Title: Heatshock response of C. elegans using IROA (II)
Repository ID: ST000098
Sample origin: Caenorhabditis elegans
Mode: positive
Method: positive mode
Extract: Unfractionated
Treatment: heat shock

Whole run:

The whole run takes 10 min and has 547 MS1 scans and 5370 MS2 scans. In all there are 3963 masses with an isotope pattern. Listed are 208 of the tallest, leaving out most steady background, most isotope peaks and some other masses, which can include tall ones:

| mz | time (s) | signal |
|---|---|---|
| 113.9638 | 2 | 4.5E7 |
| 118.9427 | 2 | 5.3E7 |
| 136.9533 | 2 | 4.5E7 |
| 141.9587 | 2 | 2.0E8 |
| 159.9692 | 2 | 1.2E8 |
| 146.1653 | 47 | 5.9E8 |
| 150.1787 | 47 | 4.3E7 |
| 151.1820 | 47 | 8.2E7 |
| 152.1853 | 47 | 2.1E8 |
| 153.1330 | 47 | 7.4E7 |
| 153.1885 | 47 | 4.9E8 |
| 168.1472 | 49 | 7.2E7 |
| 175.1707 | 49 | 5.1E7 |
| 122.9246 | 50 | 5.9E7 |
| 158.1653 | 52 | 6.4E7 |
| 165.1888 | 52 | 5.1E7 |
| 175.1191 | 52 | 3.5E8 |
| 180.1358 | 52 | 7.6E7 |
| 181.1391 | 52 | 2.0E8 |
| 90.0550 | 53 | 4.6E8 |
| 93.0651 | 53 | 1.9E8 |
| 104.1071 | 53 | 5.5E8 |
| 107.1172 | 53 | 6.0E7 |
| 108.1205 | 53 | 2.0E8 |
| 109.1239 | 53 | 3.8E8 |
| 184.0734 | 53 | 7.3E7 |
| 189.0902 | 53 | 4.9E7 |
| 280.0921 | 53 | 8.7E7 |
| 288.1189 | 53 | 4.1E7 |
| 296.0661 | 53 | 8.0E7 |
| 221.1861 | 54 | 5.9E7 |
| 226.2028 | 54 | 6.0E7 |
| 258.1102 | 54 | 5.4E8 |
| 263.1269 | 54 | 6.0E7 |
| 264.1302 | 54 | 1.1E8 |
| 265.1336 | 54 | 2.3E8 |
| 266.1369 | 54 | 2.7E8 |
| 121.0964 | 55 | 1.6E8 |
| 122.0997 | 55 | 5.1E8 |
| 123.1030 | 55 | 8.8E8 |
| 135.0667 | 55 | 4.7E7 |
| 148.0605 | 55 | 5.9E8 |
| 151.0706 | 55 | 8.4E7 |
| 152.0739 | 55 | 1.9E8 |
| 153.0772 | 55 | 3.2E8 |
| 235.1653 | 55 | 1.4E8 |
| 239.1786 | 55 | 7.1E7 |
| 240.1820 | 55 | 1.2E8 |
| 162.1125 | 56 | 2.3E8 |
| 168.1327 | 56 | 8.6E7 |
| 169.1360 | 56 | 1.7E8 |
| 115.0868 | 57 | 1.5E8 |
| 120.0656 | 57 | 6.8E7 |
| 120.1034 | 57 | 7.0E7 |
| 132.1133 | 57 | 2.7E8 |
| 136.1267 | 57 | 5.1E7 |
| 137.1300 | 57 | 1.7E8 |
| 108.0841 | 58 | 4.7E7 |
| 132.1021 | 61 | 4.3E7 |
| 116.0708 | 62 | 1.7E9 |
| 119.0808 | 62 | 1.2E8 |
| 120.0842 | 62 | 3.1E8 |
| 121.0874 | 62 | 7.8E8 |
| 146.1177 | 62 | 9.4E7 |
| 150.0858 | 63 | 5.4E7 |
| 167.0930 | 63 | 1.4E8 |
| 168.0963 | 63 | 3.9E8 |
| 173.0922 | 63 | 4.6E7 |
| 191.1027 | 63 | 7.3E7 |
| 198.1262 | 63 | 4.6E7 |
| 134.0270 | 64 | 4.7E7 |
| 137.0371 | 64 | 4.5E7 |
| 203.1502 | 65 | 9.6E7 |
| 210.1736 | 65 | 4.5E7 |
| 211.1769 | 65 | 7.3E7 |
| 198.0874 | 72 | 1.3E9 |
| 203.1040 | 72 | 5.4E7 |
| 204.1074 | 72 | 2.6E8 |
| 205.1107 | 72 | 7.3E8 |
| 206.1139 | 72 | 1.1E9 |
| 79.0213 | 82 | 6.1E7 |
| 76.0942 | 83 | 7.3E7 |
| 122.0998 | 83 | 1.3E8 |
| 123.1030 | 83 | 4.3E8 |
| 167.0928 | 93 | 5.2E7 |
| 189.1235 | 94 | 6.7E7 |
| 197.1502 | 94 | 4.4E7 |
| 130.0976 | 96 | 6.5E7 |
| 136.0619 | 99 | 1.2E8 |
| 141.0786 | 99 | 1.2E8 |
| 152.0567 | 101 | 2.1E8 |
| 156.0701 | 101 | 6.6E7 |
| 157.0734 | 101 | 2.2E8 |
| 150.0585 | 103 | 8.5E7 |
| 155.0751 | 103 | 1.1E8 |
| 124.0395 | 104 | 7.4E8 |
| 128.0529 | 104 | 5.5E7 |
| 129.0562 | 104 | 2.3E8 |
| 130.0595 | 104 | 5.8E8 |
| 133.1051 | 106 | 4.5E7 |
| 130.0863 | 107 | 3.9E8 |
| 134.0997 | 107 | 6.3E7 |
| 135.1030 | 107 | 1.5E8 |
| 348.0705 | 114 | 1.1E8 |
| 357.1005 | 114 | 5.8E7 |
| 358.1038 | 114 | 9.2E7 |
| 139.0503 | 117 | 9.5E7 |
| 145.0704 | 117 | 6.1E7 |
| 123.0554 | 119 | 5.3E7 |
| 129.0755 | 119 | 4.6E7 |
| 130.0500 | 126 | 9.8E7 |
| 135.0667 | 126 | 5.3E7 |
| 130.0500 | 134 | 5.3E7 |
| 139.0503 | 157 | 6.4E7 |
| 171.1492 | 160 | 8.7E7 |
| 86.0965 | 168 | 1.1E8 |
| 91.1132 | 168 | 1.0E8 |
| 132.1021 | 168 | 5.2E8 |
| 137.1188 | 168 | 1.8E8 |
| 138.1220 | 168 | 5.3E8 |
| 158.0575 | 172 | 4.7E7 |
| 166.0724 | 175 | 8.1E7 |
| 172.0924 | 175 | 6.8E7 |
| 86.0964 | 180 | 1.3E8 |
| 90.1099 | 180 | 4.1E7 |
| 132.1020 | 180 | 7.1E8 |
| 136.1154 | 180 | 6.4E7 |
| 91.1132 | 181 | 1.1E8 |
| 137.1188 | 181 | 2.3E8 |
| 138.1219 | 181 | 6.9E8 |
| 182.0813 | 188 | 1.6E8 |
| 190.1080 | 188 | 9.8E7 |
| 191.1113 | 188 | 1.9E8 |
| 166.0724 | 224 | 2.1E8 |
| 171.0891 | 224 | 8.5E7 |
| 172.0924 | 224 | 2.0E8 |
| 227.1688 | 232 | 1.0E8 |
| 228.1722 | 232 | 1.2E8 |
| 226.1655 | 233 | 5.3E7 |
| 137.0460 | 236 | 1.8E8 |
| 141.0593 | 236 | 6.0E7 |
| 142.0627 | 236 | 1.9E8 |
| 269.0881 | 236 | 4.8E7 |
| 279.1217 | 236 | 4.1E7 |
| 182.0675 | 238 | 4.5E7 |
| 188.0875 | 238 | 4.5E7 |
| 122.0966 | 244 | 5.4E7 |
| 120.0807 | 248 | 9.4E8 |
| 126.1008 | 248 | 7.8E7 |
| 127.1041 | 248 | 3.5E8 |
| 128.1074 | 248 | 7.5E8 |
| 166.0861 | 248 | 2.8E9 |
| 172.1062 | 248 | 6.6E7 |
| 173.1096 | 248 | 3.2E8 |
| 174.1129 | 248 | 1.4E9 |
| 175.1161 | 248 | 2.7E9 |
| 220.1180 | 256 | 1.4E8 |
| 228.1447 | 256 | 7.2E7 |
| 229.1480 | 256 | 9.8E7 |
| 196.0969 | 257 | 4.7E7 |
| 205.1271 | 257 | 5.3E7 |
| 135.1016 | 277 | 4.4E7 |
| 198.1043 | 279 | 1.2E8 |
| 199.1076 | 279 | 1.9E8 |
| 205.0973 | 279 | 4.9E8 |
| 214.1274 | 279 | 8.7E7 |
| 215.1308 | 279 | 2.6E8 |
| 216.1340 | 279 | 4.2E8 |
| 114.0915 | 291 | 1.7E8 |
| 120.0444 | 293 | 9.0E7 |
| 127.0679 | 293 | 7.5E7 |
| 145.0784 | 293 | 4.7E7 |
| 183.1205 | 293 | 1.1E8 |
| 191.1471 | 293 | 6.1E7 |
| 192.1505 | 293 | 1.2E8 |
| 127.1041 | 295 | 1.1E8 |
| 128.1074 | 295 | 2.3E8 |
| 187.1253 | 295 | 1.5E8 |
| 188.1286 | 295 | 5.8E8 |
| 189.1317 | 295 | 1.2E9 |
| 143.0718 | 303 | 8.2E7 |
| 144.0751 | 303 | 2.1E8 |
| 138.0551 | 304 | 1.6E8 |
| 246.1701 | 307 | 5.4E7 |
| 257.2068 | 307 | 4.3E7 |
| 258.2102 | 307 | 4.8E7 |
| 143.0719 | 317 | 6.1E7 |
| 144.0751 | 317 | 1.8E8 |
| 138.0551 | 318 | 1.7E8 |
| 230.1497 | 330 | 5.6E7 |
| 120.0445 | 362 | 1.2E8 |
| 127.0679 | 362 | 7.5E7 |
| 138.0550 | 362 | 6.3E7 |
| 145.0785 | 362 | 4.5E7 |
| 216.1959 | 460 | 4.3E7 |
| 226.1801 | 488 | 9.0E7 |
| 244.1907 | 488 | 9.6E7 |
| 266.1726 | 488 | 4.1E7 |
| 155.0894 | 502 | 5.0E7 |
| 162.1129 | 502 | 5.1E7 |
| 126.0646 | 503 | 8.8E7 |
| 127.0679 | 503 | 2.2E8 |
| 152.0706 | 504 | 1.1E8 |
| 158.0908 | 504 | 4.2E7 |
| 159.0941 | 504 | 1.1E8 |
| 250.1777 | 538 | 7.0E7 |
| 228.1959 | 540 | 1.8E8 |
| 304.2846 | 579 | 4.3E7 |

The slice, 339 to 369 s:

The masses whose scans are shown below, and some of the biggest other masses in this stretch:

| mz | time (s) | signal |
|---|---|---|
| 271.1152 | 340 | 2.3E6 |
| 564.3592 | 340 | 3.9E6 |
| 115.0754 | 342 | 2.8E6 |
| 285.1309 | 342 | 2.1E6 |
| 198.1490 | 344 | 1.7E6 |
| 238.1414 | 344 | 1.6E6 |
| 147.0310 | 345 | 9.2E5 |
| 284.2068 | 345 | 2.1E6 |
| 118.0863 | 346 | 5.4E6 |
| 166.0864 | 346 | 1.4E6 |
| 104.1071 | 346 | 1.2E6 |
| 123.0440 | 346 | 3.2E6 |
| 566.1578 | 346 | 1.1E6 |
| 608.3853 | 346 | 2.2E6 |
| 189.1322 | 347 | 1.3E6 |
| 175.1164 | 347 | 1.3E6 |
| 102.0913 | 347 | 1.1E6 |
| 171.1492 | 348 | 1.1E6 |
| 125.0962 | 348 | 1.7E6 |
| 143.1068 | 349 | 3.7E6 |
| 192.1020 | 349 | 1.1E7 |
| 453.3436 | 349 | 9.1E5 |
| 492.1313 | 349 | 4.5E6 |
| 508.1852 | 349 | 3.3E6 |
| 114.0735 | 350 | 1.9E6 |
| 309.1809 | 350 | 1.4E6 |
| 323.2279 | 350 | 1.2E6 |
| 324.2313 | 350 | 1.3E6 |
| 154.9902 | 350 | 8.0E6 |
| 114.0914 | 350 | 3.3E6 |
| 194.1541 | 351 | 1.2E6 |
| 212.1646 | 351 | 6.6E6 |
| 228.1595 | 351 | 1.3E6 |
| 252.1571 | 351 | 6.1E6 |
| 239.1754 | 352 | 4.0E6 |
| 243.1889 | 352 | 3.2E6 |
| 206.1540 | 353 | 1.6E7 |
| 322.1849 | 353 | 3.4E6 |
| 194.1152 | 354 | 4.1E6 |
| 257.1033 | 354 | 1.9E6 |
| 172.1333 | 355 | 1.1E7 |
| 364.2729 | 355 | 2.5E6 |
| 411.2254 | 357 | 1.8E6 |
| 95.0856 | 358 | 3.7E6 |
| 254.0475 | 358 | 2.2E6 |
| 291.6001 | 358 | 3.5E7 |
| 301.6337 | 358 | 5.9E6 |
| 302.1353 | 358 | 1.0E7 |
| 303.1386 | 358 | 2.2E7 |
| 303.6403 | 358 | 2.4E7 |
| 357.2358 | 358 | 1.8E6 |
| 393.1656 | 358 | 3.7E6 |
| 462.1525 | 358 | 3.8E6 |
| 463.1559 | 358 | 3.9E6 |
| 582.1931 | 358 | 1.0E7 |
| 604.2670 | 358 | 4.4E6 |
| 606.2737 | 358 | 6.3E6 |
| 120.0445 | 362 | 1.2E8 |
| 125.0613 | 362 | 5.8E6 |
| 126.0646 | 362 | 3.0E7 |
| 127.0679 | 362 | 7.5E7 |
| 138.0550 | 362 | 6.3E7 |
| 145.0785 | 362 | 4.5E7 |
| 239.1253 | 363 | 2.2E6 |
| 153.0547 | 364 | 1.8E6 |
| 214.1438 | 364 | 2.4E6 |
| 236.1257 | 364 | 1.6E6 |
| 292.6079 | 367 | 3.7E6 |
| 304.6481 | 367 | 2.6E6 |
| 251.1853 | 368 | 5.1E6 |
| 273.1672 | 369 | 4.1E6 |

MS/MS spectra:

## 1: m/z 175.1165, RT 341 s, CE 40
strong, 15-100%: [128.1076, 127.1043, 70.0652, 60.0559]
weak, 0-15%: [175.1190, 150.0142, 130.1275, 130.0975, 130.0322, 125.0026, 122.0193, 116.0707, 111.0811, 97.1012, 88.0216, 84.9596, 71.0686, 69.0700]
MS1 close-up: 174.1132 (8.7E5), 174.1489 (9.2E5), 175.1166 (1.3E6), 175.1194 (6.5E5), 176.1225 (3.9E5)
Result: Low-mass fragments fit 69.0700 C5H9+. No formula scored well. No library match. The spectrum may be mixed.

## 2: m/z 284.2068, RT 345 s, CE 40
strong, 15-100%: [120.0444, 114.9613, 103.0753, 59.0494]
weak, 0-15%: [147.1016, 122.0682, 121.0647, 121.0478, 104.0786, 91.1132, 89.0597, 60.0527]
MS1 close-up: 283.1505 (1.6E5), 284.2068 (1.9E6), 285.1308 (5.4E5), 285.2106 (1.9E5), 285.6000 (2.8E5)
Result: Likely 2,5,8,11,14,17-Hexaoxaoctadecane, COCCOCCOCCOCCOCCOC (C12H26O6, [M+NH4]+). (p = 0.81). Class: Organooxygen compounds.
Peak formulas, by exact mass:
m/z 147.1016 C7H15O3+ from *CCOCCOCCOC
m/z 121.0647 C8H9O+
m/z 103.0753 C5H11O2+ from *CCOCCOC
m/z 89.0597 C4H9O2+ from *COCCOC
m/z 59.0494 C3H7O+
Structure candidates for C12H26O6 [M+NH4]+, most likely first:
2,5,8,11,14,17-Hexaoxaoctadecane, COCCOCCOCCOCCOCCOC: 81%
something else: 19%

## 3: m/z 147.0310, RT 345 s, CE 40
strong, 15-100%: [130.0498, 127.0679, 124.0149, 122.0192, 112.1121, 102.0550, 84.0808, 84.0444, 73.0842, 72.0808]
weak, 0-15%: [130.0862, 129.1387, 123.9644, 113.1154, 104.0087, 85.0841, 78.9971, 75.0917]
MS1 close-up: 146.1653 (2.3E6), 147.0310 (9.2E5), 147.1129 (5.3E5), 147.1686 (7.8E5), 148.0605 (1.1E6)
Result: Low-mass fragments fit 84.0444 C4H6NO+. No formula scored well. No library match. The spectrum may be mixed.

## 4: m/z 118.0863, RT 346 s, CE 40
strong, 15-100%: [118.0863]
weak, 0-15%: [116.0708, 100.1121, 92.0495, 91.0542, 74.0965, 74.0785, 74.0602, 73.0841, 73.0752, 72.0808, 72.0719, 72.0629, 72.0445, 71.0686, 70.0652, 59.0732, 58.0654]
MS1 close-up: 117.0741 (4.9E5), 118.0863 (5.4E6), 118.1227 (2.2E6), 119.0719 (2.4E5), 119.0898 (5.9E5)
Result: The ion is C5H12NO2+. (p = 1.00). Class: Carboxylic acids and derivatives.
Peak formulas, by exact mass:
m/z 118.0863 C5H12NO2+ (precursor)
m/z 74.0965 C4H12N+ loss of CO2
m/z 74.0602 C3H8NO+ loss of C2H4O
m/z 72.0808 C4H10N+ loss of CH2O2
m/z 72.0445 C3H6NO+ loss of C2H6O
m/z 70.0652 C4H8N+ loss of CH4O2
m/z 58.0654 C3H8N+ loss of C2H4O2

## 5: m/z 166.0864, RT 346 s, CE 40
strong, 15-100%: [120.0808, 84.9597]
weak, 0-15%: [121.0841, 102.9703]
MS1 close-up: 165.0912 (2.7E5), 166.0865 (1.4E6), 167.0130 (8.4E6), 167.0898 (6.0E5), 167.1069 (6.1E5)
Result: Losses from the precursor: CH2O2 to 120.0808. Low-mass fragments fit 120.0808 C8H10N+. No formula scored well. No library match.

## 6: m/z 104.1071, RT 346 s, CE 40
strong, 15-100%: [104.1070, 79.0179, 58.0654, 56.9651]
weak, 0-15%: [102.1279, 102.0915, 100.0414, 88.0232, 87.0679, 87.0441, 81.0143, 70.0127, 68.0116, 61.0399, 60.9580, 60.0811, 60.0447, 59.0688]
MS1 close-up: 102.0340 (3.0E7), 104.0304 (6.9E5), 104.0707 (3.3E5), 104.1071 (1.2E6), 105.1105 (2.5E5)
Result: Losses from the precursor: C2H6O to 58.0654. Low-mass fragments fit 102.0915 C5H12NO+, 60.0811 C3H10N+, 60.0447 C2H6NO+, 58.0654 C3H8N+. No formula scored well. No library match. The spectrum may be mixed.

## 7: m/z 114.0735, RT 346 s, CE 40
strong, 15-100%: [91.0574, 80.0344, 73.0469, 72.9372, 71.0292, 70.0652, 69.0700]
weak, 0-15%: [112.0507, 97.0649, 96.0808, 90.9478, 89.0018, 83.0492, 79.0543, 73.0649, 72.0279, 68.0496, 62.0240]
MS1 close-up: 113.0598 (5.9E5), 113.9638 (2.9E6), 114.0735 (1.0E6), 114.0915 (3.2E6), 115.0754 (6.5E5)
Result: No formula scored well. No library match. The spectrum may be mixed.

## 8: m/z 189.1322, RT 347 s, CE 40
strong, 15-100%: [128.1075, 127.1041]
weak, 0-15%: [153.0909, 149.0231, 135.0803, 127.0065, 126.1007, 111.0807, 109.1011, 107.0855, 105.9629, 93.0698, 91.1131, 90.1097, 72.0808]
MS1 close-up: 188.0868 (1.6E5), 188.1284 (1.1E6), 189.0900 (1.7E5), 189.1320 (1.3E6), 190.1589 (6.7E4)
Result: No formula scored well. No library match.

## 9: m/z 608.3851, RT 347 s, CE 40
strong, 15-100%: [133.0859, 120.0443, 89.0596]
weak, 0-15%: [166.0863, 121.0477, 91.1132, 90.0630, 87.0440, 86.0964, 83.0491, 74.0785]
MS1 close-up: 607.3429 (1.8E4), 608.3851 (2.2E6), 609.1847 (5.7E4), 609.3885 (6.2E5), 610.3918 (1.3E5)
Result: Ion formula probably C26H58NO14+. (p = 0.75). Class: Organooxygen compounds.
Peak formulas, by exact mass:
m/z 166.0863 C9H12NO2+
m/z 133.0859 C6H13O3+
m/z 89.0596 C4H9O2+
m/z 87.0440 C4H7O2+
m/z 83.0491 C5H7O+

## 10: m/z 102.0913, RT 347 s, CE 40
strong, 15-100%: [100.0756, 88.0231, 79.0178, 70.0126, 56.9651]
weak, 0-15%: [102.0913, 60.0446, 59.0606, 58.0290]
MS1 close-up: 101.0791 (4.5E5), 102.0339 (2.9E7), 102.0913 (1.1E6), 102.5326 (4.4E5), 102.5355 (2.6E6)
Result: The ion is C5H12NO+. Some main peaks are unassigned, so the spectrum may be mixed. The spectrum may be mixed.

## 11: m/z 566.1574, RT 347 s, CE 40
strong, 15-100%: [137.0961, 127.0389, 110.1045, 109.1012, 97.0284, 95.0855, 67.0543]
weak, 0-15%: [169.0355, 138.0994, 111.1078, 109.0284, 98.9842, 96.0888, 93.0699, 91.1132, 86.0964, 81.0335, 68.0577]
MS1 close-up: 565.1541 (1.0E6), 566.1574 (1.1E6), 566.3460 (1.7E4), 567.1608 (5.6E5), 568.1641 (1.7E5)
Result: Low-mass fragments fit 137.0961 C9H13O+, 127.0389 C6H7O3+, 109.1012 C8H13+, 109.0284 C6H5O2+, 97.0284 C5H5O2+, 95.0855 C7H11+, 93.0699 C7H9+, 86.0964 C5H12N+, 81.0335 C5H5O+, 67.0543 C5H7+. No formula scored well. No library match.

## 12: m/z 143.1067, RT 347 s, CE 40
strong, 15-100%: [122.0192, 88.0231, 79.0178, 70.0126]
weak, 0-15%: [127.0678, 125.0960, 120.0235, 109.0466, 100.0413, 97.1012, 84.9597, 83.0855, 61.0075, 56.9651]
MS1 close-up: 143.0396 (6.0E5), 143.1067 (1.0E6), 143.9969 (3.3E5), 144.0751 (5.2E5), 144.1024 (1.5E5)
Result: Likely formula C8H14O2 ([M+H]+, ion C8H15O2+). Some main peaks are unassigned, so the spectrum may be mixed. The spectrum may be mixed.

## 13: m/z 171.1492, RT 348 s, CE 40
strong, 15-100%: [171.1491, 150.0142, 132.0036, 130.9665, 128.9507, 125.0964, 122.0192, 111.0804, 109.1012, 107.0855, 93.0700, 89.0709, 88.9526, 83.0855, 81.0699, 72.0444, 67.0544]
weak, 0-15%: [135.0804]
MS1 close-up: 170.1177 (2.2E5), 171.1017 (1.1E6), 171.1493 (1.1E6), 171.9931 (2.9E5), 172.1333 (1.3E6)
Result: Likely formula C9H18N2O ([M+H]+, ion C9H19N2O+). (p = 0.71) The spectrum may be mixed.
Peak formulas, by exact mass:
m/z 171.1491 C9H19N2O+ (precursor)
m/z 125.0964 C8H13O+ loss of CH6N2
m/z 111.0804 C7H11O+ loss of C2H8N2
m/z 109.1012 C8H13+ loss of CH6N2O
m/z 107.0855 C8H11+
m/z 93.0700 C7H9+
m/z 89.0709 C3H9N2O+ loss of C6H10
m/z 83.0855 C6H11+ loss of C3H8N2O
m/z 81.0699 C6H9+ loss of C3H10N2O
m/z 72.0444 C3H6NO+ loss of C6H13N
m/z 67.0544 C5H7+ loss of C4H12N2O
Structure candidates for C9H18N2O [M+H]+, most likely first:
3-Cyclohexyl-1,1-dimethylurea, CN(C)C(=O)NC1CCCCC1: 10%
something else: 90%

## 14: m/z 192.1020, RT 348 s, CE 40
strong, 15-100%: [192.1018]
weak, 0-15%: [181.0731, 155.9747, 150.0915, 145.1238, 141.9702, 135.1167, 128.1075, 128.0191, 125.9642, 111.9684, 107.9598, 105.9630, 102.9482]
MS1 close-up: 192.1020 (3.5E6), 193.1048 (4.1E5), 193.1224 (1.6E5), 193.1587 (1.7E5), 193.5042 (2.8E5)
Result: Ion formula probably C11H14NO2+.

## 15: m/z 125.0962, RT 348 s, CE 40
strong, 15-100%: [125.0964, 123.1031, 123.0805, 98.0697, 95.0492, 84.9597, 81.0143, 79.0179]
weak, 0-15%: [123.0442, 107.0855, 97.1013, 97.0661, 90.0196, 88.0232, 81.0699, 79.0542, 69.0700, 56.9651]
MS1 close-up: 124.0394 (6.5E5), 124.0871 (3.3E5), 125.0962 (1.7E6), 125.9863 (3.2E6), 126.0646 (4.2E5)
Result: Likely formula C8H12O ([M+H]+, ion C8H13O+). Some main peaks are unassigned, so the spectrum may be mixed.

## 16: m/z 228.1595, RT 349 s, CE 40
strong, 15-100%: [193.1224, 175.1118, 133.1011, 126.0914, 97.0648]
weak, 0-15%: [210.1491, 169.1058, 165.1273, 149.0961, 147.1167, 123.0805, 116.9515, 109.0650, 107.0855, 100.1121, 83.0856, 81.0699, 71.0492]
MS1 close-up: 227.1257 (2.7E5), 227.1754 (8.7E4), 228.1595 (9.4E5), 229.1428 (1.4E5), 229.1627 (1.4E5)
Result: Likely formula C12H18O3 ([M+NH4]+, ion C12H22NO3+). (p = 0.85).
Peak formulas, by exact mass:
m/z 210.1491 C12H20NO2+ loss of H2O
m/z 193.1224 C12H17O2+ loss of H2O + NH3
m/z 175.1118 C12H15O+ loss of 2 H2O + NH3
m/z 165.1273 C11H17O+ loss of CH5NO2
m/z 149.0961 C10H13O+
m/z 147.1167 C11H15+
m/z 133.1011 C10H13+
m/z 123.0805 C8H11O+ loss of C4H11NO2
m/z 109.0650 C7H9O+ loss of C5H13NO2
m/z 107.0855 C8H11+ loss of C4H11NO3
m/z 97.0648 C6H9O+ loss of C6H13NO2
m/z 83.0856 C6H11+ loss of C6H11NO3
m/z 81.0699 C6H9+ loss of C6H13NO3
m/z 71.0492 C4H7O+ loss of C8H15NO2

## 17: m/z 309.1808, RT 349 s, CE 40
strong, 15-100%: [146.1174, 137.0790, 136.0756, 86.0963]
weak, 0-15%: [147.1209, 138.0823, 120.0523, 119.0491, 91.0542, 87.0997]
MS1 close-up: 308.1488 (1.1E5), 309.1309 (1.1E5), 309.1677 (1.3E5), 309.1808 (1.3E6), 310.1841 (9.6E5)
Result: Low-mass fragments fit 146.1174 C7H16NO2+, 136.0756 C8H10NO+, 91.0542 C7H7+, 86.0963 C5H12N+. No formula scored well. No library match.

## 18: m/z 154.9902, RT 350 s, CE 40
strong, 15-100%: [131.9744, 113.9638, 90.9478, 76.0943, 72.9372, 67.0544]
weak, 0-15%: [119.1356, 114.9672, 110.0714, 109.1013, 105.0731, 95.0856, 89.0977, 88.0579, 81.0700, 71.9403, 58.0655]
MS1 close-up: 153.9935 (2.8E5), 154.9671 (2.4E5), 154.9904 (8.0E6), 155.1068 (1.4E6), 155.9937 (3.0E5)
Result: Likely inorganic or metal-containing ion. (p = 0.80)

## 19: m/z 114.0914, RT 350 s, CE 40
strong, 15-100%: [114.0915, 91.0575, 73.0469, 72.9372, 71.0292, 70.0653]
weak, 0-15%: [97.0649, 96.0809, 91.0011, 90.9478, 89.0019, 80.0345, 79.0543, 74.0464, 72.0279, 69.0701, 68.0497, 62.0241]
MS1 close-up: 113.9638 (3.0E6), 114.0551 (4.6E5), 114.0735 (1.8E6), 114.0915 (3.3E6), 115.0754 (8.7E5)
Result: The ion is C6H12NO+. Some main peaks are unassigned, so the spectrum may be mixed. The spectrum may be mixed.

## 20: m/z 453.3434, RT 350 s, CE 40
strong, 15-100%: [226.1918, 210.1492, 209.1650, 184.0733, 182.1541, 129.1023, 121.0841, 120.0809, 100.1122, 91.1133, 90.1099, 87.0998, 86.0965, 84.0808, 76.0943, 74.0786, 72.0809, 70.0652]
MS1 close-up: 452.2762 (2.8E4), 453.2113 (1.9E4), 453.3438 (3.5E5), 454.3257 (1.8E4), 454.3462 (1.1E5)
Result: Low-mass fragments fit 129.1023 C6H13N2O+, 120.0809 C8H10N+, 100.1122 C6H14N+, 86.0965 C5H12N+, 84.0808 C5H10N+, 72.0809 C4H10N+, 70.0652 C4H8N+. Tentative formulas, best first: C24H45N4O4+ 0.41. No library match.

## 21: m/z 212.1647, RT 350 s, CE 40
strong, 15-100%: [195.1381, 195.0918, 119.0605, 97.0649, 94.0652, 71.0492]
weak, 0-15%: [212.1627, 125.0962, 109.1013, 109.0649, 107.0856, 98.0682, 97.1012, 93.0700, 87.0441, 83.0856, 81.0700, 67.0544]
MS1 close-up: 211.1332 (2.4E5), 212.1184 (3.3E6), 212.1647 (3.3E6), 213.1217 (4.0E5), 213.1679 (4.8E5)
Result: The ion is C12H22NO2+. (p = 0.97).
Peak formulas, by exact mass:
m/z 212.1627 C12H22NO2+ (precursor)
m/z 195.1381 C12H19O2+ loss of NH3
m/z 125.0962 C8H13O+ loss of C4H9NO
m/z 109.1013 C8H13+ loss of C4H9NO2
m/z 109.0649 C7H9O+ loss of C5H13NO
m/z 107.0856 C8H11+ loss of C4H11NO2
m/z 97.1012 C7H13+ loss of C5H9NO2
m/z 97.0649 C6H9O+ loss of C6H13NO
m/z 94.0652 C6H8N+ loss of C6H14O2
m/z 93.0700 C7H9+ loss of C5H13NO2
m/z 87.0441 C4H7O2+ loss of C8H15N
m/z 83.0856 C6H11+ loss of C6H11NO2
m/z 81.0700 C6H9+ loss of C6H13NO2
m/z 71.0492 C4H7O+ loss of C8H15NO
m/z 67.0544 C5H7+ loss of C7H15NO2

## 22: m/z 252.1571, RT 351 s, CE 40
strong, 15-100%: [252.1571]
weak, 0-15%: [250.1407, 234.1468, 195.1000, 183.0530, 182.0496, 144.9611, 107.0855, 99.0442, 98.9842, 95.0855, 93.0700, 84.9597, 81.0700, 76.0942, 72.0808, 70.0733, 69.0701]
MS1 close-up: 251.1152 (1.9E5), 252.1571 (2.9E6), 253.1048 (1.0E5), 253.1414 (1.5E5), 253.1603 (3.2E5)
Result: Losses from the precursor: H2O to 234.1468. Low-mass fragments fit 99.0442 C5H7O2+, 95.0855 C7H11+, 81.0700 C6H9+, 72.0808 C4H10N+, 69.0701 C5H9+. No formula scored well. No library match.

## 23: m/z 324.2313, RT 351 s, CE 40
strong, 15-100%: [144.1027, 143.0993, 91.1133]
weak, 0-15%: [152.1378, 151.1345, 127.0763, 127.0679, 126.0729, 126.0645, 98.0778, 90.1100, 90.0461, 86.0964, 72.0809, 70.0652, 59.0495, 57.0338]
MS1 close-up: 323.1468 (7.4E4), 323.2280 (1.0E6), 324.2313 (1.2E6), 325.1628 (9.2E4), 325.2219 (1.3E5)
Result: Low-mass fragments fit 86.0964 C5H12N+, 70.0652 C4H8N+. No formula scored well. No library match.

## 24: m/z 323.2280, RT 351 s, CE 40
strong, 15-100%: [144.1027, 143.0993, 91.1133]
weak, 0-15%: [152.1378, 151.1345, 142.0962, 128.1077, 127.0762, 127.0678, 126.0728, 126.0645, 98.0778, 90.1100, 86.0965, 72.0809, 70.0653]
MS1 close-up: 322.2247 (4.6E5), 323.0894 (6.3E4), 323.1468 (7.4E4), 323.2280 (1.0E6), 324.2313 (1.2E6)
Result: Low-mass fragments fit 86.0965 C5H12N+, 70.0653 C4H8N+. No formula scored well. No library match.

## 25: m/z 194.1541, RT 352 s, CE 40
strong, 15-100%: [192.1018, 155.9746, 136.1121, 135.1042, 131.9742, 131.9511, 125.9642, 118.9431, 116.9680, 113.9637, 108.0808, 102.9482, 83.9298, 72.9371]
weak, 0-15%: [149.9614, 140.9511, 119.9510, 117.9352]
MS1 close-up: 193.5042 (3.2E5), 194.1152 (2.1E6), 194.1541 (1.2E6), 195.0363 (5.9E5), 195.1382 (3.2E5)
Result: Ion formula probably C12H20NO+. Some main peaks are unassigned, so the spectrum may be mixed. The spectrum may be mixed.

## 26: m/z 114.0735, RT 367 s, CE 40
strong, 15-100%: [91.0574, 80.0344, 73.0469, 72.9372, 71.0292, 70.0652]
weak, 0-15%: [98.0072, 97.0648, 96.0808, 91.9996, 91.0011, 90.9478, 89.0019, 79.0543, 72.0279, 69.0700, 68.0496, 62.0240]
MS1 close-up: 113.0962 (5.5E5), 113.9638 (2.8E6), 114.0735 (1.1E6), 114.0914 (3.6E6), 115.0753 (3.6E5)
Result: No formula scored well. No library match. The spectrum may be mixed.

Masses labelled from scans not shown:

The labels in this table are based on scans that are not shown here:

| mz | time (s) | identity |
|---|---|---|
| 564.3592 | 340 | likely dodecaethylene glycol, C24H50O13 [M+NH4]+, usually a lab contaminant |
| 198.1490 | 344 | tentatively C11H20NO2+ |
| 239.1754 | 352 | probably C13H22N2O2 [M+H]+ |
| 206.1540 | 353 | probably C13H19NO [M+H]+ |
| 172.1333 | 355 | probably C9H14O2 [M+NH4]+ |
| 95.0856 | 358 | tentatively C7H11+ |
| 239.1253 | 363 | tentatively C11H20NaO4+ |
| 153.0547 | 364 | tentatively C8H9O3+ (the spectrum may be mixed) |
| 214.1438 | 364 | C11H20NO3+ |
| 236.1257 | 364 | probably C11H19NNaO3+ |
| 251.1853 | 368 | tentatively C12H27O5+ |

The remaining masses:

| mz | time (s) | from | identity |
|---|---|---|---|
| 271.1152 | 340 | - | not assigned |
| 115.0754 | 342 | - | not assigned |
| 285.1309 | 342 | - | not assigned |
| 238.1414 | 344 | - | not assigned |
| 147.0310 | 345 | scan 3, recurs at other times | not assigned (perhaps background, or a peak's tail) |
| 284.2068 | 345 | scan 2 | likely 2,5,8,11,14,17-Hexaoxaoctadecane, C12H26O6 [M+NH4]+, usually a lab contaminant |
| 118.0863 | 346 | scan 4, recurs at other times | C5H12NO2+ (perhaps background, or a peak's tail) |
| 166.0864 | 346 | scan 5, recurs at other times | not assigned (perhaps background, or a peak's tail) |
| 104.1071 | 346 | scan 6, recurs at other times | not assigned (perhaps background, or a peak's tail) |
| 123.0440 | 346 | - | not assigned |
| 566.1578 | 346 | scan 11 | not assigned |
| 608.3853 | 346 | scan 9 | tentatively C26H58NO14+ |
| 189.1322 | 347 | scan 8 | not assigned |
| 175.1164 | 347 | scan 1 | not assigned |
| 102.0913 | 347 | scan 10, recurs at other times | probably C5H12NO+ (the spectrum may be mixed) (perhaps background, or a peak's tail) |
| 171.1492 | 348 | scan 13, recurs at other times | probably C9H18N2O [M+H]+ (the spectrum may be mixed) (perhaps background, or a peak's tail) |
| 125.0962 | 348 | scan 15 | probably C8H12O [M+H]+ (the spectrum may be mixed) |
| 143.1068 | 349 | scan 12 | probably C8H14O2 [M+H]+ (the spectrum may be mixed) |
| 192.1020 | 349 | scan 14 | tentatively C11H14NO2+ |
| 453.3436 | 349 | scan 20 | not assigned |
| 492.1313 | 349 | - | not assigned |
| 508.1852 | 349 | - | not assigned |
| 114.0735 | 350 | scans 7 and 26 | not assigned |
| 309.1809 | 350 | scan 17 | not assigned |
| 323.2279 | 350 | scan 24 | not assigned |
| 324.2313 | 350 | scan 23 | not assigned |
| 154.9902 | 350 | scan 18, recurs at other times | probably an inorganic or metal-containing ion (perhaps background, or a peak's tail) |
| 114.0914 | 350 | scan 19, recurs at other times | probably C6H12NO+ (the spectrum may be mixed) (perhaps background, or a peak's tail) |
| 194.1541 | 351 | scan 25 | tentatively C12H20NO+ (the spectrum may be mixed) |
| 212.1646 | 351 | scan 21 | C12H22NO2+ |
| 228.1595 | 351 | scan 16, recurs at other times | probably C12H18O3 [M+NH4]+ (perhaps background, or a peak's tail) |
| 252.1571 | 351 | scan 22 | not assigned |
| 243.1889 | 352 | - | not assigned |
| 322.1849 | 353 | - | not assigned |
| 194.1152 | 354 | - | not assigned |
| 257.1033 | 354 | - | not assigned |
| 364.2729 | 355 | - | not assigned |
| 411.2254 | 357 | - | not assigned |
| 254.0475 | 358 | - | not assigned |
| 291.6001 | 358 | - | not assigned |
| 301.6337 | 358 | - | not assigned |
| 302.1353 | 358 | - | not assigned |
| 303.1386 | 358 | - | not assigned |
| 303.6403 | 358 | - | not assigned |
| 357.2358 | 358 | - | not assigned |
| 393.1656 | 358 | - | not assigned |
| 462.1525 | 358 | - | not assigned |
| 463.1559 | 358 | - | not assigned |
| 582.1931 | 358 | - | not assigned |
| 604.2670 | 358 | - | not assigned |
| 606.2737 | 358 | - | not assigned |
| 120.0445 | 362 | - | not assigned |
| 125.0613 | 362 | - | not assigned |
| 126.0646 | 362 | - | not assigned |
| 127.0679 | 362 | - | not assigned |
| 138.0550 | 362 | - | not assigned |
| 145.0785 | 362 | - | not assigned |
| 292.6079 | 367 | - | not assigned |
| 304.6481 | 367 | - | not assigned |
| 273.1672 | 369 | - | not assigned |